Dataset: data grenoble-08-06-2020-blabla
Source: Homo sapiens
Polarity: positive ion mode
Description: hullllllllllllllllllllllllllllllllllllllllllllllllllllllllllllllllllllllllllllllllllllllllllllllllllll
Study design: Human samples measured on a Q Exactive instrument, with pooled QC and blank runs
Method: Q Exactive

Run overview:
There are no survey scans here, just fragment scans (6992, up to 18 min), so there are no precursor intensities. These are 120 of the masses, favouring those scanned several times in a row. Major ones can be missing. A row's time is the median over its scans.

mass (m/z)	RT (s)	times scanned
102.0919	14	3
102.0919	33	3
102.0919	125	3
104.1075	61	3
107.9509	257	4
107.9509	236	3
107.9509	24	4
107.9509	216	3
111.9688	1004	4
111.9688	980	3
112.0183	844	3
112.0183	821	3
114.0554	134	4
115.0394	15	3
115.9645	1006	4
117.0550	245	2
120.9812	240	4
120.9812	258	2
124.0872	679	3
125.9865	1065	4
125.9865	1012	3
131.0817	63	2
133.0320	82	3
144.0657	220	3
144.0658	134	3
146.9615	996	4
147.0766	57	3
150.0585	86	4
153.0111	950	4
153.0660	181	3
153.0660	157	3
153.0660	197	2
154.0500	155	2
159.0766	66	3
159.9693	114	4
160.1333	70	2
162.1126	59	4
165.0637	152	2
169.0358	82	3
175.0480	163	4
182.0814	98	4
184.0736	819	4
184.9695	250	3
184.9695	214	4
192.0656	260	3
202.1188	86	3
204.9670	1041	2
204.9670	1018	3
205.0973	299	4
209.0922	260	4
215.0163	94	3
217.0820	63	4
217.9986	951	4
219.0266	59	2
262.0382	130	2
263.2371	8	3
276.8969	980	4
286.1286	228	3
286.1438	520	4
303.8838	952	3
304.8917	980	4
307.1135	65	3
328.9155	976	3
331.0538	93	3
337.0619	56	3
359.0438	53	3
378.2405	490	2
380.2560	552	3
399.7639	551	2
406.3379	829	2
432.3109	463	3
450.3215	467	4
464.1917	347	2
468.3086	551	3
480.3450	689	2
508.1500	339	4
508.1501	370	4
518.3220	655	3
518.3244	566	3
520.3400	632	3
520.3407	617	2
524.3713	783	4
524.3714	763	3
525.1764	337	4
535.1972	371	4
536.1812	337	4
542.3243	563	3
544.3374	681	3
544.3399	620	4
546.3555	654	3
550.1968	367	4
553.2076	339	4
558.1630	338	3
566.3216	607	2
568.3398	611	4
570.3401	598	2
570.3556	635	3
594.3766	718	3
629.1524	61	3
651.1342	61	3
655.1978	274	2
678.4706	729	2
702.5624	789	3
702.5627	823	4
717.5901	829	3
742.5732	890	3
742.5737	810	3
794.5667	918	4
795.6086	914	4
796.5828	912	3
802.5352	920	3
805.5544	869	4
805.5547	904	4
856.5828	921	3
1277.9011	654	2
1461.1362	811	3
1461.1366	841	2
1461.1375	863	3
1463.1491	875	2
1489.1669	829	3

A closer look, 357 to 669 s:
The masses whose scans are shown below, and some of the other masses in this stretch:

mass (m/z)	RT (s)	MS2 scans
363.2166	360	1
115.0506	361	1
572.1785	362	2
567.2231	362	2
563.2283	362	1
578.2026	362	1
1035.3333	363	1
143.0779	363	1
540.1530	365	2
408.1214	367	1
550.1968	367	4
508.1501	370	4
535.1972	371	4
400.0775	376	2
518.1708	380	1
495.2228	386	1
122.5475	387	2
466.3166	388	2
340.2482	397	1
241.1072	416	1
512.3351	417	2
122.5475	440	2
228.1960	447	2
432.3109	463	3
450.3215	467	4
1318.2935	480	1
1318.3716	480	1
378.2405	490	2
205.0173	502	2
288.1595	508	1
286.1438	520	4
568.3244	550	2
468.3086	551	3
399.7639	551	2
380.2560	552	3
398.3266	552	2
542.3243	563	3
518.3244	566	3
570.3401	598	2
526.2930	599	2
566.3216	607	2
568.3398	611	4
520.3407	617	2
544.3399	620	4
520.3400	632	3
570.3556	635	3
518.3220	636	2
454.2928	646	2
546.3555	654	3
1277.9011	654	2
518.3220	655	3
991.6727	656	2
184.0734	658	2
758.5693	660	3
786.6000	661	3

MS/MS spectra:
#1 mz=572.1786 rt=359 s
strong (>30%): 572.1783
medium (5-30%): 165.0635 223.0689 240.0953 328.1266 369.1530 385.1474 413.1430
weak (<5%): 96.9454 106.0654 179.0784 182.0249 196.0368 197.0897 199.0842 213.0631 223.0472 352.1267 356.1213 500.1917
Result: Ion C24H31N5NaO8S+, likely [M+Na]+ of C24H31N5O8S; structure open. Confidence 0.95.
Fragment ions: 572.1783 C24H31N5NaO8S+ (precursor) | 328.1266 C12H18N5O6+ | 240.0953 C5H14N5O6+ | 213.0631 C7H9N4O4+ | 179.0784 C4H11N4O4+ | 165.0635 C6H10N2NaO2+ | 106.0654 C7H8N+

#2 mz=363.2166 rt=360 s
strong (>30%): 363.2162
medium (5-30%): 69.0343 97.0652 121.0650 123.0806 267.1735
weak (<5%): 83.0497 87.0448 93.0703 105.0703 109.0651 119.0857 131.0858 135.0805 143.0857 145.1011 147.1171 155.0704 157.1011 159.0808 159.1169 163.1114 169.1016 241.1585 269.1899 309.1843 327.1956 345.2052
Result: Level 3: C21H30O5 | [M+H]+ | Hydrocortisone or isomer | CC12CCC(=O)C=C1CCC1C2C(O)CC2(C)C1CCC2(O)C(=O)CO. Class: Steroids and steroid derivatives.
Fragment ions: 363.2162 C21H31O5+ (precursor) | 169.1016 C13H13+ | 163.1114 C11H15O+ | 159.1169 C12H15+ | 159.0808 C11H11O+ | 157.1011 C12H13+ | 147.1171 C11H15+ | 145.1011 C11H13+ | 143.0857 C11H11+ | 135.0805 C9H11O+ | 131.0858 C10H11+ | 123.0806 C8H11O+ | 121.0650 C8H9O+ | 119.0857 C9H11+ | 109.0651 C7H9O+ | 105.0703 C8H9+ | 97.0652 C6H9O+ | 93.0703 C7H9+ | 83.0497 C5H7O+

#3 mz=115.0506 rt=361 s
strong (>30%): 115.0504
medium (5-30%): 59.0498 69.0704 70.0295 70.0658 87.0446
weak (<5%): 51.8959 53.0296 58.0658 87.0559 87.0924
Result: Best ion formula, uncertain: C4H7N2O2+. May be an in-source fragment.

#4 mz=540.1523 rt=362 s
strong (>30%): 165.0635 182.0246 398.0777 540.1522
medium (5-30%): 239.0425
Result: [M+Na]+ of C23H27N5O7S; probably piperacillin, CCN1CCN(C(=O)NC(C(=O)NC2C(=O)N3C2SC(C)(C)C3C(=O)O)c2ccccc2)C(=O)C1=O or a near isomer. Confidence 0.88.
Fragment ions: 540.1522 C23H27N5NaO7S+ (precursor) | 398.0777 C14H16N5O7S+ | 165.0635 C6H10N2NaO2+

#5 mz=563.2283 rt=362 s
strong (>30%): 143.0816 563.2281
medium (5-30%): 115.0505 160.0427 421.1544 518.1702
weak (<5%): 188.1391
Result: Ion C25H35N6O7S+, likely [M+H]+ of C25H34N6O7S; structure open. Confidence 0.93. Class: Carboxylic acids and derivatives.
Possible structures for C25H34N6O7S [M+H]+ (probability): CCNC(=O)C(NC(=O)C(NC(=O)N1CCN(CC)C(=O)C1=O)c1ccccc1)C1NC(C(=O)O)C(C)(C)S1 (in silico) (0.17) | other (0.83)
Fragment ions: 563.2281 C25H35N6O7S+ (precursor) | 421.1544 C19H25N4O5S+ | 160.0427 C6H10NO2S+ | 143.0816 C6H11N2O2+ | 115.0505 C4H7N2O2+

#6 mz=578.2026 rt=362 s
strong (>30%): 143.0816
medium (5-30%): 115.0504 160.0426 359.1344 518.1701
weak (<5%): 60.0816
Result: Fragments with one fitting formula: 143.0816 C6H11N2O2+, 115.0504 C4H7N2O2+. Formula: undetermined. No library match.

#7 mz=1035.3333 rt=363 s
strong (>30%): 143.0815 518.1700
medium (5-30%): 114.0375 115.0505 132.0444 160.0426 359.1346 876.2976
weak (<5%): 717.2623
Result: Appears at about the same time as scan 4, and the two masses fit one molecule, C23H27N5O7S, as [M+Na]+ there and [2M+H]+ here. So this ion is probably C46H55N10O14S2+.
Fragment ions: 160.0426 C6H10NO2S+ | 143.0815 C6H11N2O2+ | 132.0444 C8H6NO+ | 115.0505 C4H7N2O2+ | 114.0375 C5H8NS+

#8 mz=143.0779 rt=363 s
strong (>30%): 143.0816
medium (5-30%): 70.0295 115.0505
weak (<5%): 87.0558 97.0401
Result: Formula: undetermined. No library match.

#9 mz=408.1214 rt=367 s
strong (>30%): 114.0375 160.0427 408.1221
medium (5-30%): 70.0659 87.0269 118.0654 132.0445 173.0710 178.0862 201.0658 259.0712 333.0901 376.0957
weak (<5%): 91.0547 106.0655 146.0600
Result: Ion C18H22N3O6S+, likely [M+H]+ of C18H21N3O6S; structure open. Confidence 0.95.
Possible structures for C18H21N3O6S [M+H]+ (probability): COC(C(=O)NC(=O)NC1C(=O)N2C1SC(C)(C)C2C(=O)O)c1ccccc1 (in silico) (0.08) | COC(=O)NC(C(=O)NC1C(=O)N2C1SC(C)(C)C2C(=O)O)c1ccccc1 (in silico) (0.03) | other (0.89)
Fragment ions: 408.1221 C18H22N3O6S+ (precursor) | 201.0658 C11H9N2O2+ | 178.0862 C10H12NO2+ | 173.0710 C10H9N2O+ | 160.0427 C6H10NO2S+ | 146.0600 C9H8NO+ | 132.0445 C8H6NO+ | 118.0654 C8H8N+ | 114.0375 C5H8NS+ | 106.0655 C7H8N+ | 91.0547 C7H7+ | 87.0269 C4H7S+ | 70.0659 C4H8N+

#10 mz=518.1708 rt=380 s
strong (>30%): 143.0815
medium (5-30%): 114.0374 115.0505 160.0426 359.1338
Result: The ion is C23H28N5O7S+. Confidence 0.98. Class: Carboxylic acids and derivatives.
Fragment ions: 359.1338 C21H19N4S+ | 160.0426 C6H10NO2S+ | 143.0815 C6H11N2O2+ | 115.0505 C4H7N2O2+ | 114.0374 C5H8NS+

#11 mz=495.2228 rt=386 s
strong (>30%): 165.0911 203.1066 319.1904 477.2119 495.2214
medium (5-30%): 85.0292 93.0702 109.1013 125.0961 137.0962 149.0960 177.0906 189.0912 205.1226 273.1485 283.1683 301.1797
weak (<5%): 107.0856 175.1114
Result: The ion is C25H35O10+. Confidence 0.94.
Fragment ions: 495.2214 C25H35O10+ (precursor) | 205.1226 C13H17O2+ | 203.1066 C13H15O2+ | 189.0912 C12H13O2+ | 165.0911 C10H13O2+ | 149.0960 C10H13O+ | 137.0962 C9H13O+ | 125.0961 C8H13O+ | 109.1013 C8H13+ | 107.0856 C8H11+ | 93.0702 C7H9+ | 85.0292 C4H5O2+

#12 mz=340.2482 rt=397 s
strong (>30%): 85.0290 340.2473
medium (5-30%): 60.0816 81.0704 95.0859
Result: Formula only (level 4): C19H33NO4, [M+H]+.
Fragment ions: 340.2473 C19H34NO4+ (precursor) | 95.0859 C7H11+ | 85.0290 C4H5O2+ | 81.0704 C6H9+ | 60.0816 C3H10N+

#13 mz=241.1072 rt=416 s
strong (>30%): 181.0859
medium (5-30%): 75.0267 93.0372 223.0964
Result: Ion C12H17O5+, likely [M+H]+ of C12H16O5; structure open. Confidence 0.96.
Fragment ions: 223.0964 C12H15O4+ | 181.0859 C10H13O3+

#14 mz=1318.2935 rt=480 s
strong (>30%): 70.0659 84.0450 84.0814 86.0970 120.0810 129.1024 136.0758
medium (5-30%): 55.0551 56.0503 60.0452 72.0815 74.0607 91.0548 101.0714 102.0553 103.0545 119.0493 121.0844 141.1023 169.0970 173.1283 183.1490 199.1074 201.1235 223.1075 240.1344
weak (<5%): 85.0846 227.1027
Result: Fragments with one fitting formula: 141.1023 C7H13N2O+, 136.0758 C8H10NO+, 129.1024 C6H13N2O+, 120.0810 C8H10N+, 103.0545 C8H7+, 102.0553 C4H8NO2+, 101.0714 C4H9N2O+, 91.0548 C7H7+, 86.0970 C5H12N+, 84.0814 C5H10N+, 84.0450 C4H6NO+, 74.0607 C3H8NO+, 72.0815 C4H10N+, 70.0659 C4H8N+. Commonly read as 136.0758 (tyrosine immonium), 120.0810 (phenylalanine immonium), 91.0548 (benzyl or tropylium), though other structures fit. Formula: undetermined. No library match.

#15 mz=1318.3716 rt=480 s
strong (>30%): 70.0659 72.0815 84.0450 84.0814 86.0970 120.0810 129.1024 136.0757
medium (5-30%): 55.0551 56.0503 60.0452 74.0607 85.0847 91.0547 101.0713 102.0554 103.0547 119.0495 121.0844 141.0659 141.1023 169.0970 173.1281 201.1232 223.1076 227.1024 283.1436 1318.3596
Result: Fragments with one fitting formula: 141.0659 C6H9N2O2+, 136.0757 C8H10NO+, 129.1024 C6H13N2O+, 120.0810 C8H10N+, 103.0547 C8H7+, 102.0554 C4H8NO2+, 101.0713 C4H9N2O+, 91.0547 C7H7+, 86.0970 C5H12N+, 84.0814 C5H10N+, 84.0450 C4H6NO+, 74.0607 C3H8NO+, 72.0815 C4H10N+, 70.0659 C4H8N+. Commonly read as 136.0757 (tyrosine immonium), 120.0810 (phenylalanine immonium), 91.0547 (benzyl or tropylium), though other structures fit. Formula: undetermined. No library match.

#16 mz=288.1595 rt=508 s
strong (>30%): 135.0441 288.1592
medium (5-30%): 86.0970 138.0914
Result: Neutral formula C17H21NO3 ([M+H]+); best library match Piperanine, SMILES O=C(C=CCCc1ccc2c(c1)OCO2)N1CCCCC1.
Fragment ions: 288.1592 C17H22NO3+ (precursor) | 138.0914 C8H12NO+ (*C=CC(=O)N1CCCCC1) | 135.0441 C8H7O2+ methylenedioxybenzyl or methoxybenzoyl | 86.0970 C5H12N+ (*N1CCCCC1)

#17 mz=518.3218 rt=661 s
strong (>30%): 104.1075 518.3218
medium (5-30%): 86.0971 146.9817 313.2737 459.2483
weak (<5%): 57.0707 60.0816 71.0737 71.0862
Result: LPC 16:0, C24H50NO7P, [M+Na]+ (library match).
Fragment ions: 518.3218 C24H50NNaO7P+ (precursor) | 146.9817 C2H5NaO4P+ | 104.1075 C5H14NO+ | 86.0971 C5H12N+ | 71.0862 C5H11+ | 60.0816 C3H10N+ | 57.0707 C4H9+

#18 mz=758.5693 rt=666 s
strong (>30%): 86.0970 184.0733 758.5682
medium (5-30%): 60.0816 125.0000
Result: PC 34:2, C42H80NO8P, [M+H]+; phosphatidylcholine by its class-specific fragments.
Fragment ions: 758.5682 C42H81NO8P+ (precursor) | 184.0733 C5H15NO4P+ | 125.0000 C2H6O4P+ | 86.0970 C5H12N+ | 60.0816 C3H10N+

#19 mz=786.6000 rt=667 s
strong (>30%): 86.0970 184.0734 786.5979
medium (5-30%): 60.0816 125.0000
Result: Fragments are those of a phosphatidylcholine. Mass fits PC 36:2, C44H84NO8P, as [M+H]+. Sum composition; the individual chains are not resolved.
Fragment ions: 786.5979 C44H85NO8P+ (precursor) | 184.0734 C5H15NO4P+ | 125.0000 C2H6O4P+ | 86.0970 C5H12N+ | 60.0816 C3H10N+

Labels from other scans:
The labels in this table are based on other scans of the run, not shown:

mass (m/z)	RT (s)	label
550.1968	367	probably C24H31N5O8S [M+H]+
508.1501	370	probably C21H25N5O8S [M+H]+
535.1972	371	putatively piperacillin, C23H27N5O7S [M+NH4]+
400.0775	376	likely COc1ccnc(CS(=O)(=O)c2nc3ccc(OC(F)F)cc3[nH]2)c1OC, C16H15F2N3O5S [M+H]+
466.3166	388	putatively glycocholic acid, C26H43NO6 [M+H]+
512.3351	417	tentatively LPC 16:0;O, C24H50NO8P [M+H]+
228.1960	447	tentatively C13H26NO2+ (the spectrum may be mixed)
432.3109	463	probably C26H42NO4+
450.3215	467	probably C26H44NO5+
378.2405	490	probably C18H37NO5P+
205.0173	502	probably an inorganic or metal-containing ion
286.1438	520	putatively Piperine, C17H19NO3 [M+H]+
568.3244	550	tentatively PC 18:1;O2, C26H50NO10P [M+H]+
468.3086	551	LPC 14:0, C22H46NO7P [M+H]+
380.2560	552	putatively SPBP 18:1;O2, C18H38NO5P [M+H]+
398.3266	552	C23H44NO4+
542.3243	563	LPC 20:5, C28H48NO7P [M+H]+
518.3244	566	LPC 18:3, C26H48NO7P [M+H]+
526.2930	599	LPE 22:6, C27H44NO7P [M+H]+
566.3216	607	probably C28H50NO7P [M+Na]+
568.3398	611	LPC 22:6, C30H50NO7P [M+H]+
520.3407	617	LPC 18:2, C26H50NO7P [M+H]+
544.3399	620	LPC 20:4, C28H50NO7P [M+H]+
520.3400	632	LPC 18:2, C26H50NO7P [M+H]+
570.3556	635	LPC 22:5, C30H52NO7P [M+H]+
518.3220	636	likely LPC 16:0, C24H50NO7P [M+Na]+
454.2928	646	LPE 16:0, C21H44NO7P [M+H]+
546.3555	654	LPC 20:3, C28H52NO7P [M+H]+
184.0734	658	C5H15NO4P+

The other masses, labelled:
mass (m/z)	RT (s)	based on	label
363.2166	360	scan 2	tentatively Hydrocortisone or an isomer, C21H30O5 [M+H]+
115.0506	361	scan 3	tentatively C4H7N2O2+
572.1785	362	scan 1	probably C24H31N5O8S [M+Na]+
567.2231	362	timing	probably [M+NH4]+ of the molecule that gives 572.1785 (C24H31N5O8S)
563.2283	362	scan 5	probably C25H34N6O7S [M+H]+
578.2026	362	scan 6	no label
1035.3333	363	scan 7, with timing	probably [2M+H]+ of the molecule that gives 540.1530 (likely piperacillin or an isomer)
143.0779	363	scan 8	no label
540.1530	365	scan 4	likely piperacillin or an isomer, C23H27N5O7S [M+Na]+
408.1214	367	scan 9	probably C18H21N3O6S [M+H]+
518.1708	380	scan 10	C23H28N5O7S+
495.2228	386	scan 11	C25H35O10+
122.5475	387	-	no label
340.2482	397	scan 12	probably C19H33NO4 [M+H]+
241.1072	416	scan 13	probably C12H16O5 [M+H]+
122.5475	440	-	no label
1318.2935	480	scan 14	no label
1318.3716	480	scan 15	no label
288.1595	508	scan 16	putatively Piperanine, C17H21NO3 [M+H]+
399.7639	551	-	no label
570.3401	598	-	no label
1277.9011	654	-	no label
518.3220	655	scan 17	putatively LPC 16:0, C24H50NO7P [M+Na]+
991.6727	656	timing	probably [2M+H]+ of the molecule that gives 518.3220 (putatively LPC 16:0)
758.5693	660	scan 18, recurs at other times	PC 34:2, C42H80NO8P [M+H]+ (perhaps background, or a peak's tail)
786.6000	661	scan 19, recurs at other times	PC 36:2, C44H84NO8P [M+H]+ (perhaps background, or a peak's tail)

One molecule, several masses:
- At 362 s, 2 masses probably come from one molecule, C24H31N5O8S: 572.1785 [M+Na]+ and 567.2231 [M+NH4]+.
- At 365 s, 2 masses probably come from one molecule, likely piperacillin or an isomer (C23H27N5O7S): 540.1530 [M+Na]+ and 1035.3333 [2M+H]+.
- At 655 s, 2 masses probably come from one molecule, putatively LPC 16:0 (C24H50NO7P): 518.3220 [M+Na]+ and 991.6727 [2M+H]+.